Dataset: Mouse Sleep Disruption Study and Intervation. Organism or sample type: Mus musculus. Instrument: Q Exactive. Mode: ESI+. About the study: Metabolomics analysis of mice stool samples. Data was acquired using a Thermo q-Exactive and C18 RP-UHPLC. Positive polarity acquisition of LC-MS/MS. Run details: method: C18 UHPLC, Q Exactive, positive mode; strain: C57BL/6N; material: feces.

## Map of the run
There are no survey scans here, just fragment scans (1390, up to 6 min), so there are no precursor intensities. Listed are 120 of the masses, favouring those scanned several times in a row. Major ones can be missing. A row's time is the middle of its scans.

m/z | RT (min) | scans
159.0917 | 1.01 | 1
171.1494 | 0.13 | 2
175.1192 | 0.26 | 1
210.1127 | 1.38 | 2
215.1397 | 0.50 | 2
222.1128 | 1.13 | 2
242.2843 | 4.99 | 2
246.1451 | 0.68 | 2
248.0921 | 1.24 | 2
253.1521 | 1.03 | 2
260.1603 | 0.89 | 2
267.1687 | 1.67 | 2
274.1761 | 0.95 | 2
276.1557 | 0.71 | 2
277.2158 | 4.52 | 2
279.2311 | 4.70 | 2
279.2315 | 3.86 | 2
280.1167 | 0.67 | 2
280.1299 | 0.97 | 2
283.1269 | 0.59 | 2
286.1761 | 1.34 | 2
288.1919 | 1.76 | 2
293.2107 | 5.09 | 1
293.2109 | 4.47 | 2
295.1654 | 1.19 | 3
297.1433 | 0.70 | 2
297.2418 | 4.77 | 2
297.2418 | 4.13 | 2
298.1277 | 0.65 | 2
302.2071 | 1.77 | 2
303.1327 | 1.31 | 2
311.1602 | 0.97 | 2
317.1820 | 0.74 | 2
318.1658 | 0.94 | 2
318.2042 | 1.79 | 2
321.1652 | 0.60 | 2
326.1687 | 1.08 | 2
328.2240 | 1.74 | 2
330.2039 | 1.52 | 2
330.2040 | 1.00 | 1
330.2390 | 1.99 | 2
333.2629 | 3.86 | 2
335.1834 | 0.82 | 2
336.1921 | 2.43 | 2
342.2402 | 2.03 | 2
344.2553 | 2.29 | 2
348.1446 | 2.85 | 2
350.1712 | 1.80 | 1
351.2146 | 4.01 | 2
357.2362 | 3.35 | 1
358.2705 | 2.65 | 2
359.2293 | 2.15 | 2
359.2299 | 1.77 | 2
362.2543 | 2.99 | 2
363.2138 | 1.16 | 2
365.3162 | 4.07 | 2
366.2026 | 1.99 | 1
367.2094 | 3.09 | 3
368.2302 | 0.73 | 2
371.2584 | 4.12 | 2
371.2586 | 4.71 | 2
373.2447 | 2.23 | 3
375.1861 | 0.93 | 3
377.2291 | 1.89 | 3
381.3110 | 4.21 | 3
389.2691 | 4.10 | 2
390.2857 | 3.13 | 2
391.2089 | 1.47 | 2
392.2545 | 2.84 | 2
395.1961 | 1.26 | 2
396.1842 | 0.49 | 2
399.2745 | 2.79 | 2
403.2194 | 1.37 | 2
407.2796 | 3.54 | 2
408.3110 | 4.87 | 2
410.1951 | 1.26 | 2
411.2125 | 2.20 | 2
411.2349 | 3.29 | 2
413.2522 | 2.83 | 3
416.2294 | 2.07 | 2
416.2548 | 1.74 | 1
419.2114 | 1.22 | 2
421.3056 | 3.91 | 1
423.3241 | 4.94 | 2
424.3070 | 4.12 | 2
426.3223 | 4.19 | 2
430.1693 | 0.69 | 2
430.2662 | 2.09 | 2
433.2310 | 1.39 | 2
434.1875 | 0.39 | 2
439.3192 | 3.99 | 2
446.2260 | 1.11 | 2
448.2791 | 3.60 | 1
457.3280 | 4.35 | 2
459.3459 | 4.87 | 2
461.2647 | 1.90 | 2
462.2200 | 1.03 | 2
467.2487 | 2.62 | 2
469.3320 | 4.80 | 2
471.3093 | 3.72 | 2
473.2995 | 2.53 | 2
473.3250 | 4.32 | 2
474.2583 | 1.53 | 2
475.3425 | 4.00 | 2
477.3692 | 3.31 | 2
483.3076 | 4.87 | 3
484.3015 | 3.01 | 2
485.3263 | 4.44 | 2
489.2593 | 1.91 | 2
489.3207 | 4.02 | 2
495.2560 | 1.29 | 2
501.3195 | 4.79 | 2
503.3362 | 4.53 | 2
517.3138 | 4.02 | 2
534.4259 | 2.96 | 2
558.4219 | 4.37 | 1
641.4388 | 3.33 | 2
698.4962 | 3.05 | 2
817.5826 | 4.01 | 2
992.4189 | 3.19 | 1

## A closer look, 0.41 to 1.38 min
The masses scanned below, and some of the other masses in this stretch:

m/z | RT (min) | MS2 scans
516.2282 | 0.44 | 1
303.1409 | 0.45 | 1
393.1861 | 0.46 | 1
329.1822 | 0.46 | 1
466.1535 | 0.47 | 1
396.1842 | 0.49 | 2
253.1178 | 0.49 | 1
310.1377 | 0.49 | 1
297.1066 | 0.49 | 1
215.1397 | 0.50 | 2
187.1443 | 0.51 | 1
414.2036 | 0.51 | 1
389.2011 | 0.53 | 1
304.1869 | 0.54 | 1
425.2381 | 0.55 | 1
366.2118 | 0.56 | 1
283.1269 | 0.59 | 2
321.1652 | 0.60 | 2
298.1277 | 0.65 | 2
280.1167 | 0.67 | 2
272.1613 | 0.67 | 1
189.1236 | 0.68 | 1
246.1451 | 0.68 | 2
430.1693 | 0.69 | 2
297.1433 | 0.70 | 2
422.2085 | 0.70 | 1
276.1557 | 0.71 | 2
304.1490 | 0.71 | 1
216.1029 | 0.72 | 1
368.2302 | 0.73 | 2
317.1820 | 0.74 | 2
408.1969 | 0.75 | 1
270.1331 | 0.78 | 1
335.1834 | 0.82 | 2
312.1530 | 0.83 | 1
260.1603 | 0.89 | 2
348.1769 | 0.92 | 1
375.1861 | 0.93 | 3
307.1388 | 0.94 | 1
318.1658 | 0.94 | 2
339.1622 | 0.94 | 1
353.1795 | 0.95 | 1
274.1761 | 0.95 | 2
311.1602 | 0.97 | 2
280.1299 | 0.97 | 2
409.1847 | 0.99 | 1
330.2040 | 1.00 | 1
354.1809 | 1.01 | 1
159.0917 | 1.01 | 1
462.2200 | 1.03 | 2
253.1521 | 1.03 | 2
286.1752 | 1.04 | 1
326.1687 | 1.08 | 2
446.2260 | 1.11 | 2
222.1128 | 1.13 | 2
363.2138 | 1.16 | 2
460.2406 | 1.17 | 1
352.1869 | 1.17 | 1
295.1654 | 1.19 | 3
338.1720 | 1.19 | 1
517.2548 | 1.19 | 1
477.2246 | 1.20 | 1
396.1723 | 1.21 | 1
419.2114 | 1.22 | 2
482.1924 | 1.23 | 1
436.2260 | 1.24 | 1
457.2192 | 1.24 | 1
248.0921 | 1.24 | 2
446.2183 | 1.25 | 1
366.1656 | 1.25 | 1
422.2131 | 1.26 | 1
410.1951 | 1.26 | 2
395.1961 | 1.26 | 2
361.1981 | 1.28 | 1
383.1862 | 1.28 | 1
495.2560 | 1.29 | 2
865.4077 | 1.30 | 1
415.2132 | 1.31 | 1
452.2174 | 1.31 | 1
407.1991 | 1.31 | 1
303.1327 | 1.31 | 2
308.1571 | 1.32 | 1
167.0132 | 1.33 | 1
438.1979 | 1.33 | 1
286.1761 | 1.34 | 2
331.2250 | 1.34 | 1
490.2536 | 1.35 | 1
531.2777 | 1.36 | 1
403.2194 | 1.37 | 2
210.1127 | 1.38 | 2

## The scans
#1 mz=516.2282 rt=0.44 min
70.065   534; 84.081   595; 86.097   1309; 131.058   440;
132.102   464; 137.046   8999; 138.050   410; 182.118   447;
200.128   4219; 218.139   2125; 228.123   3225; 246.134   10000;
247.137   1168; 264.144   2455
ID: Fragments with one fitting formula: 86.097 C5H12N+, 84.081 C5H10N+, 70.065 C4H8N+. No formula scored well. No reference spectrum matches.

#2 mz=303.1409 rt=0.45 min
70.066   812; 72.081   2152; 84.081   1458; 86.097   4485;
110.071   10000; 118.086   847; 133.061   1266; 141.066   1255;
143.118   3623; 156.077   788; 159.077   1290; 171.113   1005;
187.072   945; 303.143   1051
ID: Fragments with one fitting formula: 118.086 C5H12NO2+, 86.097 C5H12N+, 84.081 C5H10N+, 72.081 C4H10N+, 70.066 C4H8N+. Commonly read as 86.097 (leucine or isoleucine immonium), though other structures fit. No formula scored well. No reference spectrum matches.

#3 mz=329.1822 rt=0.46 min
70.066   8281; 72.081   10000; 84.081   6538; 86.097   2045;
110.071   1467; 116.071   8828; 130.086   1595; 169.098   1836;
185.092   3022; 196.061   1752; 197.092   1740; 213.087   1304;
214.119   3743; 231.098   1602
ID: Tentatively Val-Asn-Pro, CC(C)C(N)C(=O)NC(CC(N)=O)C(=O)N1CCCC1C(=O)O or a related isomer (C14H24N4O5, [M+H]+).
Peaks: 231.098: C9H15N2O5+ (C5H10N2 lost); 214.119: C9H16N3O3+; 213.087: C9H13N2O4+; 197.092: C9H13N2O3+; 196.061: C9H10NO4+; 185.092: C8H13N2O3+; 169.098: C8H13N2O2+; 116.071: C5H10NO2+; 110.071: C5H8N3+; 86.097: C5H12N+; 84.081: C5H10N+; 72.081: C4H10N+; 70.066: C4H8N+

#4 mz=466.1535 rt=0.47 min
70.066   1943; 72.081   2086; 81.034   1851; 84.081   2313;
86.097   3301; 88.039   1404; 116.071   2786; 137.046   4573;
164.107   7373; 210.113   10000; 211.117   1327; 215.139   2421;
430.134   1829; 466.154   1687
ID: Best ion formula, uncertain: C18H28NO13+.
Peaks: 466.154: C18H28NO13+ precursor; 430.134: C18H24NO11+ (2 H2O lost); 210.113: C11H16NO3+; 164.107: C10H14NO+; 116.071: C5H10NO2+; 88.039: C3H6NO2+; 86.097: C5H12N+; 84.081: C5H10N+; 81.034: C5H5O+; 72.081: C4H10N+; 70.066: C4H8N+

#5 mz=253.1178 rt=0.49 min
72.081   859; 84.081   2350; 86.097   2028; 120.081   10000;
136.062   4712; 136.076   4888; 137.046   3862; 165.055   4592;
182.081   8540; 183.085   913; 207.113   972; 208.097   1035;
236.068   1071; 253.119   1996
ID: Tentatively H-Phe-Ser-OH, NC(Cc1ccccc1)C(=O)NC(CO)C(=O)O or a related isomer (C12H16N2O4, [M+H]+).
Peaks: 253.119: C12H17N2O4+ precursor; 208.097: C11H14NO3+ (CH3NO lost); 207.113: C11H15N2O2+ (CH2O2 lost); 182.081: C9H12NO3+ (C3H5NO lost); 165.055: C9H9O3+ (C3H8N2O lost); 136.076: C8H10NO+; 86.097: C5H12N+; 84.081: C5H10N+; 72.081: C4H10N+
Candidates for C12H16N2O4 [M+H]+, with the chance of each: H-Phe-Ser-OH, NC(Cc1ccccc1)C(=O)NC(CO)C(=O)O 0.40; CC(N)C(=O)NC(Cc1ccc(O)cc1)C(=O)O 0.07; other 0.53

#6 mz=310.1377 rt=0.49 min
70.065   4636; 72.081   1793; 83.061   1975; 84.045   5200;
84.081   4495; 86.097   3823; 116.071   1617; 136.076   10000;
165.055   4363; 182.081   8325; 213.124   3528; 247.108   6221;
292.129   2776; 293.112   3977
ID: Tentatively Gln-Tyr, NC(=O)CCC(N)C(=O)NC(Cc1ccc(O)cc1)C(=O)O or a related isomer (C14H19N3O5, [M+H]+). Likely class: Carboxylic acids and derivatives.
Peaks: 293.112: C14H17N2O5+ (NH3 lost); 292.129: C14H18N3O4+ (H2O lost); 247.108: C13H15N2O3+ (CH5NO2 lost); 213.124: C10H17N2O3+ (C4H3NO2 lost); 182.081: C9H12NO3+; 165.055: C9H9O3+; 136.076: C8H10NO+; 116.071: C5H10NO2+; 86.097: C5H12N+; 84.081: C5H10N+; 84.045: C4H6NO+; 83.061: C4H7N2+; 72.081: C4H10N+; 70.065: C4H8N+

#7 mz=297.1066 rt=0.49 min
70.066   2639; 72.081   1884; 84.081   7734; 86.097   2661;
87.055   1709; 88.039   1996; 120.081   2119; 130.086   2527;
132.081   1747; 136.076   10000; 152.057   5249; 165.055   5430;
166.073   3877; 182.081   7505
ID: Tentatively Aspartyltyrosine, NC(CC(=O)O)C(=O)NC(Cc1ccc(O)cc1)C(=O)O or a related isomer (C13H16N2O6, [M+H]+).
Peaks: 182.081: C9H12NO3+; 166.073: C8H10N2O2+•; 165.055: C9H9O3+; 136.076: C8H10NO+; 132.081: C9H10N+; 88.039: C3H6NO2+; 87.055: C3H7N2O+; 86.097: C5H12N+; 84.081: C5H10N+; 72.081: C4H10N+; 70.066: C4H8N+

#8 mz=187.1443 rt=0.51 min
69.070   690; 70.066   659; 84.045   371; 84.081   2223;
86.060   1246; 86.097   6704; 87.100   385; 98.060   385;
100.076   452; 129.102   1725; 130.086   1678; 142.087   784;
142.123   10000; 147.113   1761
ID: Best ion formula, uncertain: C9H19N2O2+.
Peaks: 147.113: C6H15N2O2+ (C3H4 lost); 142.123: C8H16NO+ (CH3NO lost); 142.087: C7H12NO2+ (C2H7N lost); 100.076: C5H10NO+ (C4H9NO lost); 86.097: C5H12N+; 86.060: C4H8NO+; 84.081: C5H10N+; 70.066: C4H8N+; 69.070: C5H9+

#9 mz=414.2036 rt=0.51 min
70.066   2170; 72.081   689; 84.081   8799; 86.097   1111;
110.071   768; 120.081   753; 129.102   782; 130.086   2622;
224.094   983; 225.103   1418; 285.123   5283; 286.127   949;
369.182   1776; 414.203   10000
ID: Neutral losses: CH3NO to 369.182. Fragments with one fitting formula: 86.097 C5H12N+, 84.081 C5H10N+, 72.081 C4H10N+, 70.066 C4H8N+. Commonly read as 84.081 (lysine or pipecolate immonium), 70.066 (proline immonium), though other structures fit. Ranked ion formulas (unconfirmed): C22H28N3O5+ 0.11. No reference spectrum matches.

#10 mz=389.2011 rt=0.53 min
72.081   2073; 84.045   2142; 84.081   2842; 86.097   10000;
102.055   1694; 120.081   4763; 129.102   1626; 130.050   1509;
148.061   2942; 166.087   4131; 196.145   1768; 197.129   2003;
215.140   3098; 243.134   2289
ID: Tentatively Leu-Glu-Gln, CC(C)CC(N)C(=O)NC(CCC(=O)O)C(=O)NC(CCC(N)=O)C(=O)O or a related isomer (C16H28N4O7, [M+H]+).
Peaks: 243.134: C11H19N2O4+; 215.140: C10H19N2O3+; 197.129: C10H17N2O2+; 196.145: C10H18N3O+; 166.087: C9H12NO2+; 148.061: C5H10NO4+; 130.050: C5H8NO3+; 102.055: C4H8NO2+; 86.097: C5H12N+; 84.081: C5H10N+; 84.045: C4H6NO+; 72.081: C4H10N+

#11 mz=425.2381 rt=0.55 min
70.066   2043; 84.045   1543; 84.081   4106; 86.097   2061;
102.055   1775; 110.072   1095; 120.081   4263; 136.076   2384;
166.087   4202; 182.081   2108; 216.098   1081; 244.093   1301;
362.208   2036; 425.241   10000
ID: Fragments with one fitting formula: 102.055 C4H8NO2+, 86.097 C5H12N+, 84.081 C5H10N+, 84.045 C4H6NO+, 70.066 C4H8N+. Commonly read as 86.097 (leucine or isoleucine immonium), 84.081 (lysine or pipecolate immonium), 84.045 (glutamate or glutamine fragment), though other structures fit. No formula scored well. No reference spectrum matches.

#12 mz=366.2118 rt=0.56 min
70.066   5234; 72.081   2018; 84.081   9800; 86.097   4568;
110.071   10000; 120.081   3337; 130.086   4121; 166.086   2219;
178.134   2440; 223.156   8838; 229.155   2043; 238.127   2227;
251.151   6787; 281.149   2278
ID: C17H28N5O4+; most likely C17H27N5O4 as [M+H]+. No structure assigned. This scan alone may not settle the call.
Peaks: 281.149: C14H21N2O4+ (C3H7N3 lost); 251.151: C12H19N4O2+; 229.155: C11H21N2O3+; 223.156: C11H19N4O+; 178.134: C10H16N3+; 166.086: C9H12NO2+; 110.071: C5H8N3+; 86.097: C5H12N+; 84.081: C5H10N+; 72.081: C4H10N+; 70.066: C4H8N+
Candidates for C17H27N5O4 [M+H]+, with the chance of each: CC(C)CC(N)C(=O)NC(Cc1cnc[nH]1)C(=O)N1CCCC1C(=O)O 0.04; CC(C)CC(NC(=O)C(N)Cc1cnc[nH]1)C(=O)N1CCCC1C(=O)O 0.03; CCC(C)C(NC(=O)C(N)Cc1cnc[nH]1)C(=O)N1CCCC1C(=O)O 0.03; other 0.90

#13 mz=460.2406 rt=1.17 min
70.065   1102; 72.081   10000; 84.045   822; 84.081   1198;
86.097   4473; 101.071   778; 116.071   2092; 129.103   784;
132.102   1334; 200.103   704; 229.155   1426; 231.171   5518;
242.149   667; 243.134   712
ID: Ion formula C19H34N5O8+; adduct and structure open. This scan alone may not settle the call.
Peaks: 243.134: C11H19N2O4+; 242.149: C11H20N3O3+; 231.171: C11H23N2O3+; 229.155: C11H21N2O3+; 200.103: C8H14N3O3+; 132.102: C6H14NO2+; 116.071: C5H10NO2+; 101.071: C4H9N2O+; 86.097: C5H12N+; 84.081: C5H10N+; 84.045: C4H6NO+; 72.081: C4H10N+; 70.065: C4H8N+

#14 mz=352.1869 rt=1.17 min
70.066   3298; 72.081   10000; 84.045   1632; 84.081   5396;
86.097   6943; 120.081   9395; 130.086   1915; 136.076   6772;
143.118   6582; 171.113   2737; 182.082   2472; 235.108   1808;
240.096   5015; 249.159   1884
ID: C17H26N3O5+; most likely C17H25N3O5 as [M+H]+. No structure assigned. This scan alone may not settle the call.
Peaks: 249.159: C14H21N2O2+; 235.108: C12H15N2O3+; 182.082: C9H12NO3+; 171.113: C8H15N2O2+; 143.118: C7H15N2O+; 136.076: C8H10NO+; 86.097: C5H12N+; 84.081: C5H10N+; 84.045: C4H6NO+; 72.081: C4H10N+; 70.066: C4H8N+

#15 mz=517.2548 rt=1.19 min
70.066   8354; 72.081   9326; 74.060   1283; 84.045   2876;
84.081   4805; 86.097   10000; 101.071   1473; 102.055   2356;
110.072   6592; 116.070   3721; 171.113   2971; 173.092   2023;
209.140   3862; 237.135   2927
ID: Fragments with one fitting formula: 173.092 C7H13N2O3+, 116.070 C5H10NO2+, 102.055 C4H8NO2+, 101.071 C4H9N2O+, 86.097 C5H12N+, 84.081 C5H10N+, 84.045 C4H6NO+, 74.060 C3H8NO+, 72.081 C4H10N+, 70.066 C4H8N+. Commonly read as 86.097 (leucine or isoleucine immonium), 84.081 (lysine or pipecolate immonium), 84.045 (glutamate or glutamine fragment), though other structures fit. Ranked ion formulas (unconfirmed): C27H37N2O8+ 0.13. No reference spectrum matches.

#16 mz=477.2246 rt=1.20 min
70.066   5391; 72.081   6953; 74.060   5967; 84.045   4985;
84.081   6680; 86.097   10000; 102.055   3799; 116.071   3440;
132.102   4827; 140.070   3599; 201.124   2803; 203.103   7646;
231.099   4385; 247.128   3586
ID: Fragments with one fitting formula: 116.071 C5H10NO2+, 102.055 C4H8NO2+, 86.097 C5H12N+, 84.081 C5H10N+, 84.045 C4H6NO+, 74.060 C3H8NO+, 72.081 C4H10N+, 70.066 C4H8N+. Commonly read as 86.097 (leucine or isoleucine immonium), 84.081 (lysine or pipecolate immonium), 84.045 (glutamate or glutamine fragment), though other structures fit. No formula scored well. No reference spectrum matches.

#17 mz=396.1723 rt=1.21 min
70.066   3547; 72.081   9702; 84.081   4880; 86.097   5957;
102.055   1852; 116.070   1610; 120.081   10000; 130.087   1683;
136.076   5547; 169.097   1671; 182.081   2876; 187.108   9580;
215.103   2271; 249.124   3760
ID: Fragments with one fitting formula: 116.070 C5H10NO2+, 102.055 C4H8NO2+, 86.097 C5H12N+, 84.081 C5H10N+, 72.081 C4H10N+, 70.066 C4H8N+. Commonly read as 86.097 (leucine or isoleucine immonium), 84.081 (lysine or pipecolate immonium), 70.066 (proline immonium), though other structures fit. No formula scored well. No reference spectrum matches.

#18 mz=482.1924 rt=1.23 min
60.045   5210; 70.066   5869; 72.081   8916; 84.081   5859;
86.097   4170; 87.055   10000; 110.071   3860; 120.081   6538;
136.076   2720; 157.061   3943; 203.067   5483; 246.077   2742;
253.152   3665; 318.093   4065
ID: Fragments with one fitting formula: 87.055 C3H7N2O+, 86.097 C5H12N+, 84.081 C5H10N+, 72.081 C4H10N+, 70.066 C4H8N+, 60.045 C2H6NO+. Commonly read as 86.097 (leucine or isoleucine immonium), 84.081 (lysine or pipecolate immonium), 70.066 (proline immonium), though other structures fit. No formula scored well. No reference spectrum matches.

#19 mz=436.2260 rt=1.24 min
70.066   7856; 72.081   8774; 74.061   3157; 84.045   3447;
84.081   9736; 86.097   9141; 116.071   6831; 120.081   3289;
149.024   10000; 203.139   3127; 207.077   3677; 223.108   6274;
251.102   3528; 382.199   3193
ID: Fragments with one fitting formula: 116.071 C5H10NO2+, 86.097 C5H12N+, 84.081 C5H10N+, 84.045 C4H6NO+, 74.061 C3H8NO+, 72.081 C4H10N+, 70.066 C4H8N+. Commonly read as 86.097 (leucine or isoleucine immonium), 84.081 (lysine or pipecolate immonium), 84.045 (glutamate or glutamine fragment), though other structures fit. Ranked ion formulas (unconfirmed): C22H34N3O4S+ 0.15. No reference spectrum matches.

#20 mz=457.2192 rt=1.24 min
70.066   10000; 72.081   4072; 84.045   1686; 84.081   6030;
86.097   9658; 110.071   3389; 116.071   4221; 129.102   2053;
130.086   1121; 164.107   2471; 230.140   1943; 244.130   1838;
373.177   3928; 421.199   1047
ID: C21H33N2O9+; most likely C21H32N2O9 as [M+H]+. No structure assigned. This scan alone may not settle the call.
Peaks: 421.199: C21H29N2O7+ (2 H2O lost); 373.177: C20H25N2O5+; 230.140: C11H20NO4+; 164.107: C10H14NO+; 116.071: C5H10NO2+; 86.097: C5H12N+; 84.081: C5H10N+; 84.045: C4H6NO+; 72.081: C4H10N+; 70.066: C4H8N+

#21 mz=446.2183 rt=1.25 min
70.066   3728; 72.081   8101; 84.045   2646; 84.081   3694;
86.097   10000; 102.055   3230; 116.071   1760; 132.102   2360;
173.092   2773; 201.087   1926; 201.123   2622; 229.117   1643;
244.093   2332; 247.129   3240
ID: Fragments with one fitting formula: 116.071 C5H10NO2+, 102.055 C4H8NO2+, 86.097 C5H12N+, 84.081 C5H10N+, 84.045 C4H6NO+, 72.081 C4H10N+, 70.066 C4H8N+. Commonly read as 86.097 (leucine or isoleucine immonium), 84.081 (lysine or pipecolate immonium), 84.045 (glutamate or glutamine fragment), though other structures fit. No formula scored well. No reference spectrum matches.

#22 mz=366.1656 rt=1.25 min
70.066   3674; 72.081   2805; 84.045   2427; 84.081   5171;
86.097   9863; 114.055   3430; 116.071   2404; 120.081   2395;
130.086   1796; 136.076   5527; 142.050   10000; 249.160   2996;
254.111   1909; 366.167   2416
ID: Best ion formula, uncertain: C17H24N3O6+.
Peaks: 366.167: C17H24N3O6+ precursor; 249.160: C14H21N2O2+; 142.050: C6H8NO3+; 136.076: C8H10NO+; 116.071: C5H10NO2+; 114.055: C5H8NO2+; 86.097: C5H12N+; 84.081: C5H10N+; 84.045: C4H6NO+; 72.081: C4H10N+; 70.066: C4H8N+

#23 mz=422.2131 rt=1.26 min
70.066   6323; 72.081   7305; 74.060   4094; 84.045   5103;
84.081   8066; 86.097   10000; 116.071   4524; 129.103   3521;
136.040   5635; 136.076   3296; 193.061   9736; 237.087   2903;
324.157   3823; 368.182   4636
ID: Best ion formula, uncertain: C17H32N3O9+. Another ion of the same compound would help confirm this.
Peaks: 368.182: C17H26N3O6+ (3 H2O lost); 324.157: C15H22N3O5+; 193.061: C9H9N2O3+; 136.076: C8H10NO+; 136.040: C7H6NO2+; 116.071: C5H10NO2+; 86.097: C5H12N+; 84.081: C5H10N+; 84.045: C4H6NO+; 74.060: C3H8NO+; 72.081: C4H10N+; 70.066: C4H8N+

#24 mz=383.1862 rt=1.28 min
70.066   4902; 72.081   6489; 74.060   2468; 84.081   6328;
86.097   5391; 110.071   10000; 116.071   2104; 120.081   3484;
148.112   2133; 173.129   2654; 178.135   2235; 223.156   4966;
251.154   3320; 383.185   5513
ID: Fragments with one fitting formula: 148.112 C10H14N+, 116.071 C5H10NO2+, 86.097 C5H12N+, 84.081 C5H10N+, 74.060 C3H8NO+, 72.081 C4H10N+, 70.066 C4H8N+. Commonly read as 86.097 (leucine or isoleucine immonium), 84.081 (lysine or pipecolate immonium), 70.066 (proline immonium), though other structures fit. No formula scored well. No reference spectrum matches.

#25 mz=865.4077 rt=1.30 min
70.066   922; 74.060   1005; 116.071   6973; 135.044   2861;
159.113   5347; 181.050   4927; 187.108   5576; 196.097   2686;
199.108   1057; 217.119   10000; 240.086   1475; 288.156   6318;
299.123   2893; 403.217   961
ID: Fragments with one fitting formula: 116.071 C5H10NO2+, 74.060 C3H8NO+, 70.066 C4H8N+. No formula scored well. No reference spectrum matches.

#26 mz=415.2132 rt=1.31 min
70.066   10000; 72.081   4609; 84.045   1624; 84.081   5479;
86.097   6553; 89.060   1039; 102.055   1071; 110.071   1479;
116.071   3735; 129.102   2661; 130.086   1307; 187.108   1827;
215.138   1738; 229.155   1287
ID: Fragments with one fitting formula: 116.071 C5H10NO2+, 102.055 C4H8NO2+, 89.060 C4H9O2+, 86.097 C5H12N+, 84.081 C5H10N+, 84.045 C4H6NO+, 72.081 C4H10N+, 70.066 C4H8N+. Commonly read as 86.097 (leucine or isoleucine immonium), 84.081 (lysine or pipecolate immonium), 84.045 (glutamate or glutamine fragment), though other structures fit. No formula scored well. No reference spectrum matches.

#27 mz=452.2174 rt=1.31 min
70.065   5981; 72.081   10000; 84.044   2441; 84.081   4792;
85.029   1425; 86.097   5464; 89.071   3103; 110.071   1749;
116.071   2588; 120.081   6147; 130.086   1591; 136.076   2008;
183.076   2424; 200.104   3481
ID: Fragments with one fitting formula: 116.071 C5H10NO2+, 89.071 C3H9N2O+, 86.097 C5H12N+, 85.029 C4H5O2+, 84.081 C5H10N+, 84.044 C4H6NO+, 72.081 C4H10N+, 70.065 C4H8N+. Commonly read as 86.097 (leucine or isoleucine immonium), 84.081 (lysine or pipecolate immonium), 84.044 (glutamate or glutamine fragment), though other structures fit. Ranked ion formulas (unconfirmed): C25H30N3O5+ 0.24. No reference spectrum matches.

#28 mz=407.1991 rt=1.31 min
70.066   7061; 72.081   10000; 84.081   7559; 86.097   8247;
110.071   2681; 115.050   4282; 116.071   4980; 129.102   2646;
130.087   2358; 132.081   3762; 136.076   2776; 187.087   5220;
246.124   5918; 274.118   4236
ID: Fragments with one fitting formula: 132.081 C9H10N+, 116.071 C5H10NO2+, 86.097 C5H12N+, 84.081 C5H10N+, 72.081 C4H10N+, 70.066 C4H8N+. Commonly read as 86.097 (leucine or isoleucine immonium), 84.081 (lysine or pipecolate immonium), 70.066 (proline immonium), though other structures fit. Ranked ion formulas (unconfirmed): C21H31N2O4S+ 0.24. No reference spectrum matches.

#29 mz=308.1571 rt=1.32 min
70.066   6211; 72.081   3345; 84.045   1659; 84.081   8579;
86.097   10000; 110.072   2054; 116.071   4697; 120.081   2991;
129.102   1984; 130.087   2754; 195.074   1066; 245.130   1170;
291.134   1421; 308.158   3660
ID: Best ion formula, uncertain: C13H23N3NaO4+. Another ion of the same compound would help confirm this.
Peaks: 308.158: C13H23N3NaO4+ precursor; 195.074: C7H12N2NaO3+; 116.071: C5H10NO2+; 110.072: C5H8N3+; 86.097: C5H12N+; 84.081: C5H10N+; 84.045: C4H6NO+; 72.081: C4H10N+; 70.066: C4H8N+

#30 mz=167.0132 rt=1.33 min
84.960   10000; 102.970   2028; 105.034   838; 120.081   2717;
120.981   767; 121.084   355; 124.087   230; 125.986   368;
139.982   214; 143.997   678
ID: Likely calcium adduct ion: CaC5H7N2O2+.

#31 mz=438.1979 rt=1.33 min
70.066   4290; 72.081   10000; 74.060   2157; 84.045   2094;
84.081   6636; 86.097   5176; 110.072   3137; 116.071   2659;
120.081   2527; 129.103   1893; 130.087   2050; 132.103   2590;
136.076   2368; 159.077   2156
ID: Fragments with one fitting formula: 136.076 C8H10NO+, 132.103 C6H14NO2+, 116.071 C5H10NO2+, 86.097 C5H12N+, 84.081 C5H10N+, 84.045 C4H6NO+, 74.060 C3H8NO+, 72.081 C4H10N+, 70.066 C4H8N+. Commonly read as 136.076 (tyrosine immonium), 86.097 (leucine or isoleucine immonium), 84.081 (lysine or pipecolate immonium), though other structures fit. No formula scored well. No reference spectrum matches.

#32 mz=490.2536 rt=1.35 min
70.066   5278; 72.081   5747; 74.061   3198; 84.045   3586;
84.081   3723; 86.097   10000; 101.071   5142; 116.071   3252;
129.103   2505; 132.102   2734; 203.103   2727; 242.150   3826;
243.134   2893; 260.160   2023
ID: Fragments with one fitting formula: 116.071 C5H10NO2+, 101.071 C4H9N2O+, 86.097 C5H12N+, 84.081 C5H10N+, 84.045 C4H6NO+, 74.061 C3H8NO+, 72.081 C4H10N+, 70.066 C4H8N+. Commonly read as 86.097 (leucine or isoleucine immonium), 84.081 (lysine or pipecolate immonium), 84.045 (glutamate or glutamine fragment), though other structures fit. No formula scored well. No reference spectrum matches.

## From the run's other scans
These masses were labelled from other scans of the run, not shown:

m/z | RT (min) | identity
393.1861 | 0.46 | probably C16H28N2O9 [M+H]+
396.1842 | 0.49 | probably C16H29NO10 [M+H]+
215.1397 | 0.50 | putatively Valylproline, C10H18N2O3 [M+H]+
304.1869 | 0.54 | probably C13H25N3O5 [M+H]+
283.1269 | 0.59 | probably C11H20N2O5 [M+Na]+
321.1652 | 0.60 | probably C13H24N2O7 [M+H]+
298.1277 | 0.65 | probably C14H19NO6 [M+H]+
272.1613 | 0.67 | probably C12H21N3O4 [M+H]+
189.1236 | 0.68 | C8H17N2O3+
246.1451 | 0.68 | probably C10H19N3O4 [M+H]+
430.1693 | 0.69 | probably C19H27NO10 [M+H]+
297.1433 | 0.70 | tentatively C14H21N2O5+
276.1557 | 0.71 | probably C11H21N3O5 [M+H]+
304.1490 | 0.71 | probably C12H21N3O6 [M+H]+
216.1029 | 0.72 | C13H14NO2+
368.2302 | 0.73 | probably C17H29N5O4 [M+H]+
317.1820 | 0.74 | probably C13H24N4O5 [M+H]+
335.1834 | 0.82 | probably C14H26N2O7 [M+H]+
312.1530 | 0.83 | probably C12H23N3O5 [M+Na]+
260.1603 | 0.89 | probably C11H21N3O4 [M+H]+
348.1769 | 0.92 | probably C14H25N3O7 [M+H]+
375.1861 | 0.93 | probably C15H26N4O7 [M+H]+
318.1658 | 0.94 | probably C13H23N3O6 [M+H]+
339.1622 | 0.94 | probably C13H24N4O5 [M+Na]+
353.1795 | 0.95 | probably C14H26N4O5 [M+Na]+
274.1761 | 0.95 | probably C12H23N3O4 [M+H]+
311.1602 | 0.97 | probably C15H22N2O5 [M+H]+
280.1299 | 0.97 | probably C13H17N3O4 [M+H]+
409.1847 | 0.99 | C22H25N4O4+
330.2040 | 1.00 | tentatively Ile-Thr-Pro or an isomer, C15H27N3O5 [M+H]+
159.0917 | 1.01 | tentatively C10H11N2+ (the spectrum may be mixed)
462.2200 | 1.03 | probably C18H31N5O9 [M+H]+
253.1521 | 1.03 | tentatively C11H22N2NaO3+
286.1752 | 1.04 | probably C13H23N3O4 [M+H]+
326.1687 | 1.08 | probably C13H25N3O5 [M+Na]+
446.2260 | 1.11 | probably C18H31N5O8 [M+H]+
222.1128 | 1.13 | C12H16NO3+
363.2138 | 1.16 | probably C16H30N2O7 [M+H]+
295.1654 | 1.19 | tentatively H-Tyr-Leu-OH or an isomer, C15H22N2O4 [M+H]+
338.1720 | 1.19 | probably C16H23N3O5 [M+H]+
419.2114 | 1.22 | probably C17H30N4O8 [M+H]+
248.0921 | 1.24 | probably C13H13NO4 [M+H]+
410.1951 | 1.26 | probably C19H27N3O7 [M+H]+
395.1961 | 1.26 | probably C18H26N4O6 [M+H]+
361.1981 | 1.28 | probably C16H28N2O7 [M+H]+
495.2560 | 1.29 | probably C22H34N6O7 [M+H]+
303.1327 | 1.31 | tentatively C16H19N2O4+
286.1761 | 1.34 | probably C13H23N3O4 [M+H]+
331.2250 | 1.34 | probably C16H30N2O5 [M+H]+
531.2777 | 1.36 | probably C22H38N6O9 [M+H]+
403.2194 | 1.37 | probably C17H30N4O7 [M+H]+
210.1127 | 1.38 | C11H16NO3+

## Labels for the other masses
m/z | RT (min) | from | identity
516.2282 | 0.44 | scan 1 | unlabelled
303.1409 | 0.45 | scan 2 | unlabelled
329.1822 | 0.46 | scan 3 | tentatively Val-Asn-Pro or an isomer, C14H24N4O5 [M+H]+
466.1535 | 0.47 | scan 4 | tentatively C18H28NO13+
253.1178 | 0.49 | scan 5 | tentatively H-Phe-Ser-OH or an isomer, C12H16N2O4 [M+H]+
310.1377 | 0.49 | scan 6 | tentatively Gln-Tyr or an isomer, C14H19N3O5 [M+H]+
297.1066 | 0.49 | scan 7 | tentatively Aspartyltyrosine or an isomer, C13H16N2O6 [M+H]+
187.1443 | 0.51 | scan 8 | tentatively C9H19N2O2+
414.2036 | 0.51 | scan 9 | unlabelled
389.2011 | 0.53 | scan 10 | tentatively Leu-Glu-Gln or an isomer, C16H28N4O7 [M+H]+
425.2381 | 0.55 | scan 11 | unlabelled
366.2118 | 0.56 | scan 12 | probably C17H27N5O4 [M+H]+
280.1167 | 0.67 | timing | probably [M+H-H2O]+ of the molecule that gives 298.1277 (C14H19NO6)
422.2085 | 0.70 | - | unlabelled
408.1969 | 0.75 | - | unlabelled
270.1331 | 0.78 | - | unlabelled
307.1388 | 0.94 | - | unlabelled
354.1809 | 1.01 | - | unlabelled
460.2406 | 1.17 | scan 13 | probably C19H34N5O8+
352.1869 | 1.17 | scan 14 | probably C17H25N3O5 [M+H]+
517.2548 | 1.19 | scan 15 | unlabelled
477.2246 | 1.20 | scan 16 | unlabelled
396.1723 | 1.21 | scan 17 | unlabelled
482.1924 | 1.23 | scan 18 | unlabelled
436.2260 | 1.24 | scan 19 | unlabelled
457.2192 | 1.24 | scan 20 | probably C21H32N2O9 [M+H]+
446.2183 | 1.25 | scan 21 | unlabelled
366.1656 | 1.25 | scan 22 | tentatively C17H24N3O6+
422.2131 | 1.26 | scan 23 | tentatively C17H32N3O9+
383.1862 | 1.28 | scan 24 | unlabelled
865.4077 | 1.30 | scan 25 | unlabelled
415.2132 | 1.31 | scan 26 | unlabelled
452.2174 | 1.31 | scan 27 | unlabelled
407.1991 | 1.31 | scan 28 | unlabelled
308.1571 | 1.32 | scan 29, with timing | probably [M+Na]+ of the molecule that gives 286.1761 (C13H23N3O4)
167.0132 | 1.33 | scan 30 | probably a calcium adduct ion
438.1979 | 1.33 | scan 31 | unlabelled
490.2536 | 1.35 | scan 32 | unlabelled

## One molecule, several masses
- At 0.65 min, 2 masses probably come from one molecule, C14H19NO6: 298.1277 [M+H]+ and 280.1167 [M+H-H2O]+.
- At 1.34 min, 2 masses probably come from one molecule, C13H23N3O4: 286.1761 [M+H]+ and 308.1571 [M+Na]+.